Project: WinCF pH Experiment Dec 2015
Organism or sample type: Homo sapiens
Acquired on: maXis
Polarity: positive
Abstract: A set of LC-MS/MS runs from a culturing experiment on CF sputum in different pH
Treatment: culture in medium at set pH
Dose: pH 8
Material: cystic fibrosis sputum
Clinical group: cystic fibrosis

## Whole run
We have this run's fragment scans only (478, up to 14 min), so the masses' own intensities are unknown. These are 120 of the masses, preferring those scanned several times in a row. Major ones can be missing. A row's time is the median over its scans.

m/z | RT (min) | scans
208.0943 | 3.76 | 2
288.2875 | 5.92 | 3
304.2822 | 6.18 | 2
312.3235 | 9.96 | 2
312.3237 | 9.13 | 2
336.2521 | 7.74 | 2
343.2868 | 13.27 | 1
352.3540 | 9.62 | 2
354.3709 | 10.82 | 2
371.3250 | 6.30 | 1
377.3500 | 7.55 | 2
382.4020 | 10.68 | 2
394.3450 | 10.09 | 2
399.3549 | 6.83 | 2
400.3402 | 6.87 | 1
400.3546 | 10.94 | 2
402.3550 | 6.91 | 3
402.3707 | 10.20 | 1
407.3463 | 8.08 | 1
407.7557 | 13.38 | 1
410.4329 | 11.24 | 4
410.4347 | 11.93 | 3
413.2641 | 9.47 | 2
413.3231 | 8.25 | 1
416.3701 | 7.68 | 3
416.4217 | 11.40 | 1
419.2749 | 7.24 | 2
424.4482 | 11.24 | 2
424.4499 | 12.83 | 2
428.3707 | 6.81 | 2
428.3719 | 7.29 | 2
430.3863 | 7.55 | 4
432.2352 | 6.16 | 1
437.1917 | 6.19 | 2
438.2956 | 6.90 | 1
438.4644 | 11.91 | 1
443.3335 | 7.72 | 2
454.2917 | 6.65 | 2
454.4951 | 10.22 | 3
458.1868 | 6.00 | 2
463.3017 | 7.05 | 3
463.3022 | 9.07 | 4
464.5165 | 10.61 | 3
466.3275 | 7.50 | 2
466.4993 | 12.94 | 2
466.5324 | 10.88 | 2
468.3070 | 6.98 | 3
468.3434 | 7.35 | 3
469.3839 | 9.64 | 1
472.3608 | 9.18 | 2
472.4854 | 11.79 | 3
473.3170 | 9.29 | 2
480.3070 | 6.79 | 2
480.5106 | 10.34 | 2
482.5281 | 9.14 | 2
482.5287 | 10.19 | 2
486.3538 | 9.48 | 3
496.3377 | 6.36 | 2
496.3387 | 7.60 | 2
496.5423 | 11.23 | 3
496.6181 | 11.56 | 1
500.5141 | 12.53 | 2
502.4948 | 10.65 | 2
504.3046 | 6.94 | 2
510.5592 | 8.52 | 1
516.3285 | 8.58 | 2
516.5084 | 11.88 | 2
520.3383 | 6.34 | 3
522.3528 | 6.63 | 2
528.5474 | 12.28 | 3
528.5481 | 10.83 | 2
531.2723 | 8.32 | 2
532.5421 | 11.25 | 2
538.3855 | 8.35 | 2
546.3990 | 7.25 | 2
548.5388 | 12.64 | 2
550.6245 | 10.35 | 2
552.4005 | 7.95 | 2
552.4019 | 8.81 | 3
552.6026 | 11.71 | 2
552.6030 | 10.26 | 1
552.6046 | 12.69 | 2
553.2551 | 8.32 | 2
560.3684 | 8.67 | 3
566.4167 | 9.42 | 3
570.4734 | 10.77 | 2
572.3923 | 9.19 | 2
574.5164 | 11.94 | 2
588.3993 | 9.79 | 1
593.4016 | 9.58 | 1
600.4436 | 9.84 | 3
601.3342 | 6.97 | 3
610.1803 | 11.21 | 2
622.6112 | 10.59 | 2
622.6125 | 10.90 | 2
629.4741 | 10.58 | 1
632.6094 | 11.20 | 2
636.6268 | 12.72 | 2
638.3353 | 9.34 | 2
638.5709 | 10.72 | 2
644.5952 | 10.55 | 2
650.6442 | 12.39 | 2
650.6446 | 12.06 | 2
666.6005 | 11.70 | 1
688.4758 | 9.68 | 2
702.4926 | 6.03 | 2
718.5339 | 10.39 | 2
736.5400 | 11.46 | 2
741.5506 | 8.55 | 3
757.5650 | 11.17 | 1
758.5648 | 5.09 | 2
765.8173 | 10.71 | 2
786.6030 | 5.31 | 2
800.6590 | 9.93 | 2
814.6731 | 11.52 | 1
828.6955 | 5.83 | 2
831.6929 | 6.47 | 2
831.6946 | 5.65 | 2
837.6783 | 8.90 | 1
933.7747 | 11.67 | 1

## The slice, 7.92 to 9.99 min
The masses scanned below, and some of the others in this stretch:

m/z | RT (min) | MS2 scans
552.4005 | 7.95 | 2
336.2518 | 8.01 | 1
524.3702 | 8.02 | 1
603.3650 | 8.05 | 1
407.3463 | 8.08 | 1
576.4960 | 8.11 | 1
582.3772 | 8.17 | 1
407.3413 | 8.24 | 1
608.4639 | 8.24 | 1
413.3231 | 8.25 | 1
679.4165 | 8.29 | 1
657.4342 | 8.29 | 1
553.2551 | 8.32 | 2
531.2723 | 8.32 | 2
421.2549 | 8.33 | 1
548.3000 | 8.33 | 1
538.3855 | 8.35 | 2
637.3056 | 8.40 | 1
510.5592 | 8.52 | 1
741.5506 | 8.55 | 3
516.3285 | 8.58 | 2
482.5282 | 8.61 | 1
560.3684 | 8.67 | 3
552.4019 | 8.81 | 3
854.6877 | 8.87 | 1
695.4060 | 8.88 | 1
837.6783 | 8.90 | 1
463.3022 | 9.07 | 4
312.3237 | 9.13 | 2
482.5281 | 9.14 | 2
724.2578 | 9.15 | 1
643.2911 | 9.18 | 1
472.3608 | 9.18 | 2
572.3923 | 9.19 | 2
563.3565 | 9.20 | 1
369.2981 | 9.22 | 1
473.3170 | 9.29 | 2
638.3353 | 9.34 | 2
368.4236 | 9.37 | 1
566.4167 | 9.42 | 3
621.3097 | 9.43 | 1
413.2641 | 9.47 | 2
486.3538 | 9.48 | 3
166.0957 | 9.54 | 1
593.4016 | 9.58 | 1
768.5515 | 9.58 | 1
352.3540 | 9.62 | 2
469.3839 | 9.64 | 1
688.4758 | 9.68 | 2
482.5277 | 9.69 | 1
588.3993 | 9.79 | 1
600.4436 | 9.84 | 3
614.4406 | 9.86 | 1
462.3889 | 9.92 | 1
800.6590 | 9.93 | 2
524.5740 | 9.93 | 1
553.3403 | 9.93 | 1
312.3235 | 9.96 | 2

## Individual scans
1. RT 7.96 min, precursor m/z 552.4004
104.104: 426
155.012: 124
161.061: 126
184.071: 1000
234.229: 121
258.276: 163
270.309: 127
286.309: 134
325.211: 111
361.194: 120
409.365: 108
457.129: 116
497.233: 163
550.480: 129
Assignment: Ion formula C28H59NO7P+; adduct and structure open. This scan alone may not settle the call.

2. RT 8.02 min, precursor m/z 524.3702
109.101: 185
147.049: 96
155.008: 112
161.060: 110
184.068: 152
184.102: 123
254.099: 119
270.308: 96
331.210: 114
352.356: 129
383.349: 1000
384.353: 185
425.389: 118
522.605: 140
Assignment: Ion formula probably C26H55NO7P+.
Peaks: 383.349 C24H47O3+; 352.356 C23H46NO+; 161.060 C10H9O2+; 109.101 C8H13+

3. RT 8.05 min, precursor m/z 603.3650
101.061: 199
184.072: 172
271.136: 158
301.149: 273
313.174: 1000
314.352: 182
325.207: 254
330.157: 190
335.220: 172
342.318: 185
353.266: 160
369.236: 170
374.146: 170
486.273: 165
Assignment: Ion formula probably C36H52NaO6+. This scan alone may not settle the call.

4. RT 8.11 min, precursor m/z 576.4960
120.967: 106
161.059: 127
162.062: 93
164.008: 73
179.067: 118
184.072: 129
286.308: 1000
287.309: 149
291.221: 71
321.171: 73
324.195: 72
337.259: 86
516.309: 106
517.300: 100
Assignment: Candidate ion formulas, none certain: C36H66NO4+ 0.42. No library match.

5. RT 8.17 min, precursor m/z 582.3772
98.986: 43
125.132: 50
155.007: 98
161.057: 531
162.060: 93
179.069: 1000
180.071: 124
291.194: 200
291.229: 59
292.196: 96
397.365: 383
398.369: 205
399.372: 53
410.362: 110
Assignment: Probably LPS 22:0, C28H56NO9P, as [M+H]+. This scan alone may not settle the call.
Peaks: 410.362 C25H48NO3+; 397.365 C25H49O3+; 291.229 C19H31O2+; 291.194 C18H27O3+; 179.069 C10H11O3+; 125.132 C9H17+

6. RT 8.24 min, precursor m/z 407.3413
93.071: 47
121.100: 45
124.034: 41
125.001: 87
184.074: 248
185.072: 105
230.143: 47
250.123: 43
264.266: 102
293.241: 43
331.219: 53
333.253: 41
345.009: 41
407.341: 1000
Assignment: Fragments with one fitting formula: 121.100 C9H13+, 93.071 C7H9+. No confident formula. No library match.

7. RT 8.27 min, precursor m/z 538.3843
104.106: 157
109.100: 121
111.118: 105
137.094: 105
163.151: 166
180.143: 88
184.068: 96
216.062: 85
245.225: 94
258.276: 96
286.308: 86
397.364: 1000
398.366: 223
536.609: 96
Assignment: Ion formula probably C27H57NO7P+. Class: Glycerophospholipids.
Peaks: 397.364 C25H49O3+; 286.308 C18H40NO+; 245.225 C18H29+; 216.062 C5H15NO6P+; 109.100 C8H13+; 104.106 C5H14NO+

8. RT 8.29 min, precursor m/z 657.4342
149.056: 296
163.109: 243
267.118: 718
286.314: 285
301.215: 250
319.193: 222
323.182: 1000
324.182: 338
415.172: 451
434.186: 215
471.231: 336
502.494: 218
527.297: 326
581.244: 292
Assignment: Ion formula probably C39H61O8+. This scan alone may not settle the call. Some main peaks are unassigned, so the spectrum may be mixed.

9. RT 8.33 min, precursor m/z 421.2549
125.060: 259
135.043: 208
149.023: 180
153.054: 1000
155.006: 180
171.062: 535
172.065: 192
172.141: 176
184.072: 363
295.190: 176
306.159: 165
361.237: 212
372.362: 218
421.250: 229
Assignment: Precursor loses C2H4O2 to 361.237. Fragments with one fitting formula: 125.060 C7H9O2+. No confident formula. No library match.

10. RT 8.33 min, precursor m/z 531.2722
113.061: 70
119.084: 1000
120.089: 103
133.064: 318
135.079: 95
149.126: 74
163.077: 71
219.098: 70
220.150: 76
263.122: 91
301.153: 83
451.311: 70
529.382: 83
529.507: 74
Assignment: No confident formula. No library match.

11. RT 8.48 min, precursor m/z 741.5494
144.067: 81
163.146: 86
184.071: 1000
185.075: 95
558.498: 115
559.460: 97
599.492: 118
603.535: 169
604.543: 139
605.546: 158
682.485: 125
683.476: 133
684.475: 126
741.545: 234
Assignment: A weak lead: SM 36:4;O3, C41H77N2O7P, [M+H]+.
Peaks: 741.545 C41H78N2O7P+ precursor; 683.476 C37H68N2O7P+ (C4H10 lost); 604.543 C35H75NO4P+

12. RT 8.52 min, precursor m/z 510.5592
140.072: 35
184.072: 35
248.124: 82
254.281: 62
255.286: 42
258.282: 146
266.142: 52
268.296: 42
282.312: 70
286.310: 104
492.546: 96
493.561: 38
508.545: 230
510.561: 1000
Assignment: Ion formula probably C34H72NO+.

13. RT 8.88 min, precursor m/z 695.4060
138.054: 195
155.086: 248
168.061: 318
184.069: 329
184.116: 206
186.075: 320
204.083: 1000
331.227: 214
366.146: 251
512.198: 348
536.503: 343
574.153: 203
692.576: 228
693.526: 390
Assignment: Ion formula probably C36H59N2O11+. Some main peaks are unassigned, so the spectrum may be mixed.

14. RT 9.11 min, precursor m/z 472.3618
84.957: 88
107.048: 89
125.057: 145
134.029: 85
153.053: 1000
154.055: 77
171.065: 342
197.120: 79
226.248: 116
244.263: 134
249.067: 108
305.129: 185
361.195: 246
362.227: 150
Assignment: Ion formula probably C26H50NO6+. This scan alone may not settle the call.
Peaks: 244.263 C15H34NO+; 171.065 C8H11O4+; 153.053 C8H9O3+; 107.048 C7H7O+

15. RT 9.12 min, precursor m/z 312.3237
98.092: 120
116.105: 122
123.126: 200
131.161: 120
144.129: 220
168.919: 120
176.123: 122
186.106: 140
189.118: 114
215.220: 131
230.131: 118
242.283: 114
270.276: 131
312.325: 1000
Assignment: Ion formula probably C20H42NO+. This scan alone may not settle the call. Some main peaks are unassigned, so the spectrum may be mixed.

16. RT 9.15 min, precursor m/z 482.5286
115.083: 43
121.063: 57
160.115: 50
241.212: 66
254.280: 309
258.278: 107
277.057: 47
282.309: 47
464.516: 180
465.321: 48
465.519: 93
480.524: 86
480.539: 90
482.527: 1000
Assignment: No confident formula. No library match.

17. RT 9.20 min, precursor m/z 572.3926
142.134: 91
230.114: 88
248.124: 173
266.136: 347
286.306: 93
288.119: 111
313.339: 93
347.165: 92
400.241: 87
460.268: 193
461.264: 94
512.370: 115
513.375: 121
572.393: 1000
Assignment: No confident formula. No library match.

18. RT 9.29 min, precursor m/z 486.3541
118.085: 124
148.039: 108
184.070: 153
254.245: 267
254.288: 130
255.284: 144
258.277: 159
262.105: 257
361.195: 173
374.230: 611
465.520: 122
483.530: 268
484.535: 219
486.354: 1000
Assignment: Fragments with one fitting formula: 118.085 C5H12NO2+. No confident formula. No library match.

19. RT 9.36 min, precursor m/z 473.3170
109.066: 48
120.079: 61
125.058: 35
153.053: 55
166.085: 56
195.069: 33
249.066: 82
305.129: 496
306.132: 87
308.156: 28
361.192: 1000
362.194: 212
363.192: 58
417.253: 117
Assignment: Likely formula C29H45O3P ([M+H]+, ion C29H46O3P+). Class: Benzene and substituted derivatives.
Peaks: 417.253 C25H38O3P+ (C4H8 lost); 361.192 C21H30O3P+; 305.129 C17H22O3P+; 249.066 C13H14O3P+
Chance of each structure for C29H45O3P [M+H]+: CC(C)(C)c1ccc(OP(C)(=O)Oc2ccc(C(C)(C)C)cc2C(C)(C)C)c(C(C)(C)C)c1 0.25; bis(2,4-ditert-butylphenyl) methyl phosphite, COP(Oc1ccc(C(C)(C)C)cc1C(C)(C)C)Oc1ccc(C(C)(C)C)cc1C(C)(C)C 0.14; Cc1cc(C(C)(C)C)c(OP(O)Oc2ccc(C(C)(C)C)cc2C(C)(C)C)c(C(C)(C)C)c1 0.11; something else 0.50

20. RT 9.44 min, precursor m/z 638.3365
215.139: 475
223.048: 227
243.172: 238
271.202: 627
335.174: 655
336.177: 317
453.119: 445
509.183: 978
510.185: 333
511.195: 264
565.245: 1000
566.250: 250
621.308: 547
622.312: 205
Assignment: Ion formula probably C33H54NO7P2+.
Peaks: 621.308 C33H51O7P2+ (NH3 lost); 565.245 C29H43O7P2+ (C4H11N lost); 509.183 C25H35O7P2+; 453.119 C21H27O7P2+; 243.172 C17H23O+; 223.048 C4H17O6P2+
Chance of each structure for C33H50O7P2 [M+NH4]+: CC(C)(C)c1ccc(OP2OCC3(CO2)COP(=O)(Oc2ccc(C(C)(C)C)cc2C(C)(C)C)OC3)c(C(C)(C)C)c1 0.11; something else 0.89

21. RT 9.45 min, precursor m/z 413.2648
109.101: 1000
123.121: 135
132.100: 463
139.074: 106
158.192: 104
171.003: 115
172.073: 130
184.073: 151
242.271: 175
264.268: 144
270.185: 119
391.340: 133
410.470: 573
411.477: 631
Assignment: Ion formula probably C24H38NaO4+. This scan alone may not settle the call. Some main peaks are unassigned, so the spectrum may be mixed.

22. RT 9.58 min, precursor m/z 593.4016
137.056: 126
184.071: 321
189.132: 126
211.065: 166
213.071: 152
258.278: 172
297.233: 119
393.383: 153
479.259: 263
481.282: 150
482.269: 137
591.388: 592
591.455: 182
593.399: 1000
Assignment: No confident formula. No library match.

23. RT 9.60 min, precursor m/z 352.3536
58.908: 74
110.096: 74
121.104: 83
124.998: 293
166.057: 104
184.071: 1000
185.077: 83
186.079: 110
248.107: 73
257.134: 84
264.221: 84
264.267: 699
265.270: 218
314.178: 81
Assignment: Fragments with one fitting formula: 110.096 C7H12N+. No confident formula. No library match.

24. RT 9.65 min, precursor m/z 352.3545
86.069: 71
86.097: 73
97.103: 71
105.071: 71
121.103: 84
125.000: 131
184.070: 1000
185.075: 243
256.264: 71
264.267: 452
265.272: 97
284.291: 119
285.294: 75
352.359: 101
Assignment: Precursor loses C5H8 to 284.291. Fragments with one fitting formula: 86.097 C5H12N+. No confident formula. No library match.

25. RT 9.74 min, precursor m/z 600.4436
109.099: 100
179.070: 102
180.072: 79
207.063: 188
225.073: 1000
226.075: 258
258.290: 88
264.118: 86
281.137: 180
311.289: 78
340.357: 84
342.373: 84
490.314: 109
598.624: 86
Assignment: Ion formula probably C33H62NO8+. This scan alone may not settle the call. Some main peaks are unassigned, so the spectrum may be mixed.

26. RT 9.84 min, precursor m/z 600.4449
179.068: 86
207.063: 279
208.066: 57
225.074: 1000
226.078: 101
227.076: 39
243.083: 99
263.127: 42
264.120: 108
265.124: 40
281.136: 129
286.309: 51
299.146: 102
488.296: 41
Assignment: Likely formula C33H58O8 ([M+NH4]+, ion C33H62NO8+).
Peaks: 299.146 C15H23O6+; 286.309 C18H40NO+; 281.136 C15H21O5+; 264.120 C14H18NO4+; 263.127 C15H19O4+; 225.074 C11H13O5+; 207.063 C11H11O4+

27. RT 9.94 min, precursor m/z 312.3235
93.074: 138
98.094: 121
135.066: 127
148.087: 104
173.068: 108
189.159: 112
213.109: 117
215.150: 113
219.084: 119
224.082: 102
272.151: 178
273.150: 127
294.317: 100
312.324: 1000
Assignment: Ion formula probably C20H42NO+. This scan alone may not settle the call.

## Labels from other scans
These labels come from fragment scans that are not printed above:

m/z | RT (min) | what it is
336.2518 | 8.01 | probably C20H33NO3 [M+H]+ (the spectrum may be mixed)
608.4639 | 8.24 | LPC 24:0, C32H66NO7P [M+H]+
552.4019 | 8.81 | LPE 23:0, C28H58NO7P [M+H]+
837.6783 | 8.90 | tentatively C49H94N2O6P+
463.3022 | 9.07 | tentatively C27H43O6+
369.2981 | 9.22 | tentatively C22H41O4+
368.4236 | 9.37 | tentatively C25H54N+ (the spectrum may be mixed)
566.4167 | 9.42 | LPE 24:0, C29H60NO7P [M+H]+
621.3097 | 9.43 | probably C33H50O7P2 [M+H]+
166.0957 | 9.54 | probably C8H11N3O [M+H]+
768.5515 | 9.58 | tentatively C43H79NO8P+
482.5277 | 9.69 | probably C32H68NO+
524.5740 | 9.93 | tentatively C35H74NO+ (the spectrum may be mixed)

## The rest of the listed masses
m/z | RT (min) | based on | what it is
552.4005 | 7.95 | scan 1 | probably C28H59NO7P+
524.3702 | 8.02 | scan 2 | tentatively C26H55NO7P+
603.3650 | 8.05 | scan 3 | tentatively C36H52NaO6+
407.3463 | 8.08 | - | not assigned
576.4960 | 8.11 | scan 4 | not assigned
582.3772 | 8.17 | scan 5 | likely LPS 22:0, C28H56NO9P [M+H]+
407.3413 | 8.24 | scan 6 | not assigned
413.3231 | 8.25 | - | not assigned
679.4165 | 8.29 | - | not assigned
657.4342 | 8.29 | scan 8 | tentatively C39H61O8+ (the spectrum may be mixed)
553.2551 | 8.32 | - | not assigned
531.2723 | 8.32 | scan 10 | not assigned
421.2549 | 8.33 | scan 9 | not assigned
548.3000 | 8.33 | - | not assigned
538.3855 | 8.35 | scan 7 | tentatively C27H57NO7P+
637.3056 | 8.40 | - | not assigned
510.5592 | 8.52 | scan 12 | tentatively C34H72NO+
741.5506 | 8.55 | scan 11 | tentatively SM 36:4;O3, C41H77N2O7P [M+H]+
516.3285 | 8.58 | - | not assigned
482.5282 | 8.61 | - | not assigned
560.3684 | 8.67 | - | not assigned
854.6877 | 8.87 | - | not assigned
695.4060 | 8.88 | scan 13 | tentatively C36H59N2O11+ (the spectrum may be mixed)
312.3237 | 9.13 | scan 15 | tentatively C20H42NO+ (the spectrum may be mixed)
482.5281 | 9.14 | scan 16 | not assigned
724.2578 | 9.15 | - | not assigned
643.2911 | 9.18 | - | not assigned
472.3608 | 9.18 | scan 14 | tentatively C26H50NO6+
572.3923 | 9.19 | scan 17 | not assigned
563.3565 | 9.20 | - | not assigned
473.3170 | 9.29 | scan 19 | probably C29H45O3P [M+H]+
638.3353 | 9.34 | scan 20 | tentatively C33H54NO7P2+
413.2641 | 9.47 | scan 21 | tentatively C24H38NaO4+ (the spectrum may be mixed)
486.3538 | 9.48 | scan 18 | not assigned
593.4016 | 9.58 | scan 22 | not assigned
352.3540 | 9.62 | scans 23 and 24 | not assigned
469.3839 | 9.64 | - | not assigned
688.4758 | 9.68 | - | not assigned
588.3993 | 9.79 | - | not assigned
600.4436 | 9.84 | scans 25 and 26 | probably C33H58O8 [M+NH4]+
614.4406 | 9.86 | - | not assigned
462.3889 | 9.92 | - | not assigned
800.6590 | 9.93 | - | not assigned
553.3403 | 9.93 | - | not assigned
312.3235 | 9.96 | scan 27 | tentatively C20H42NO+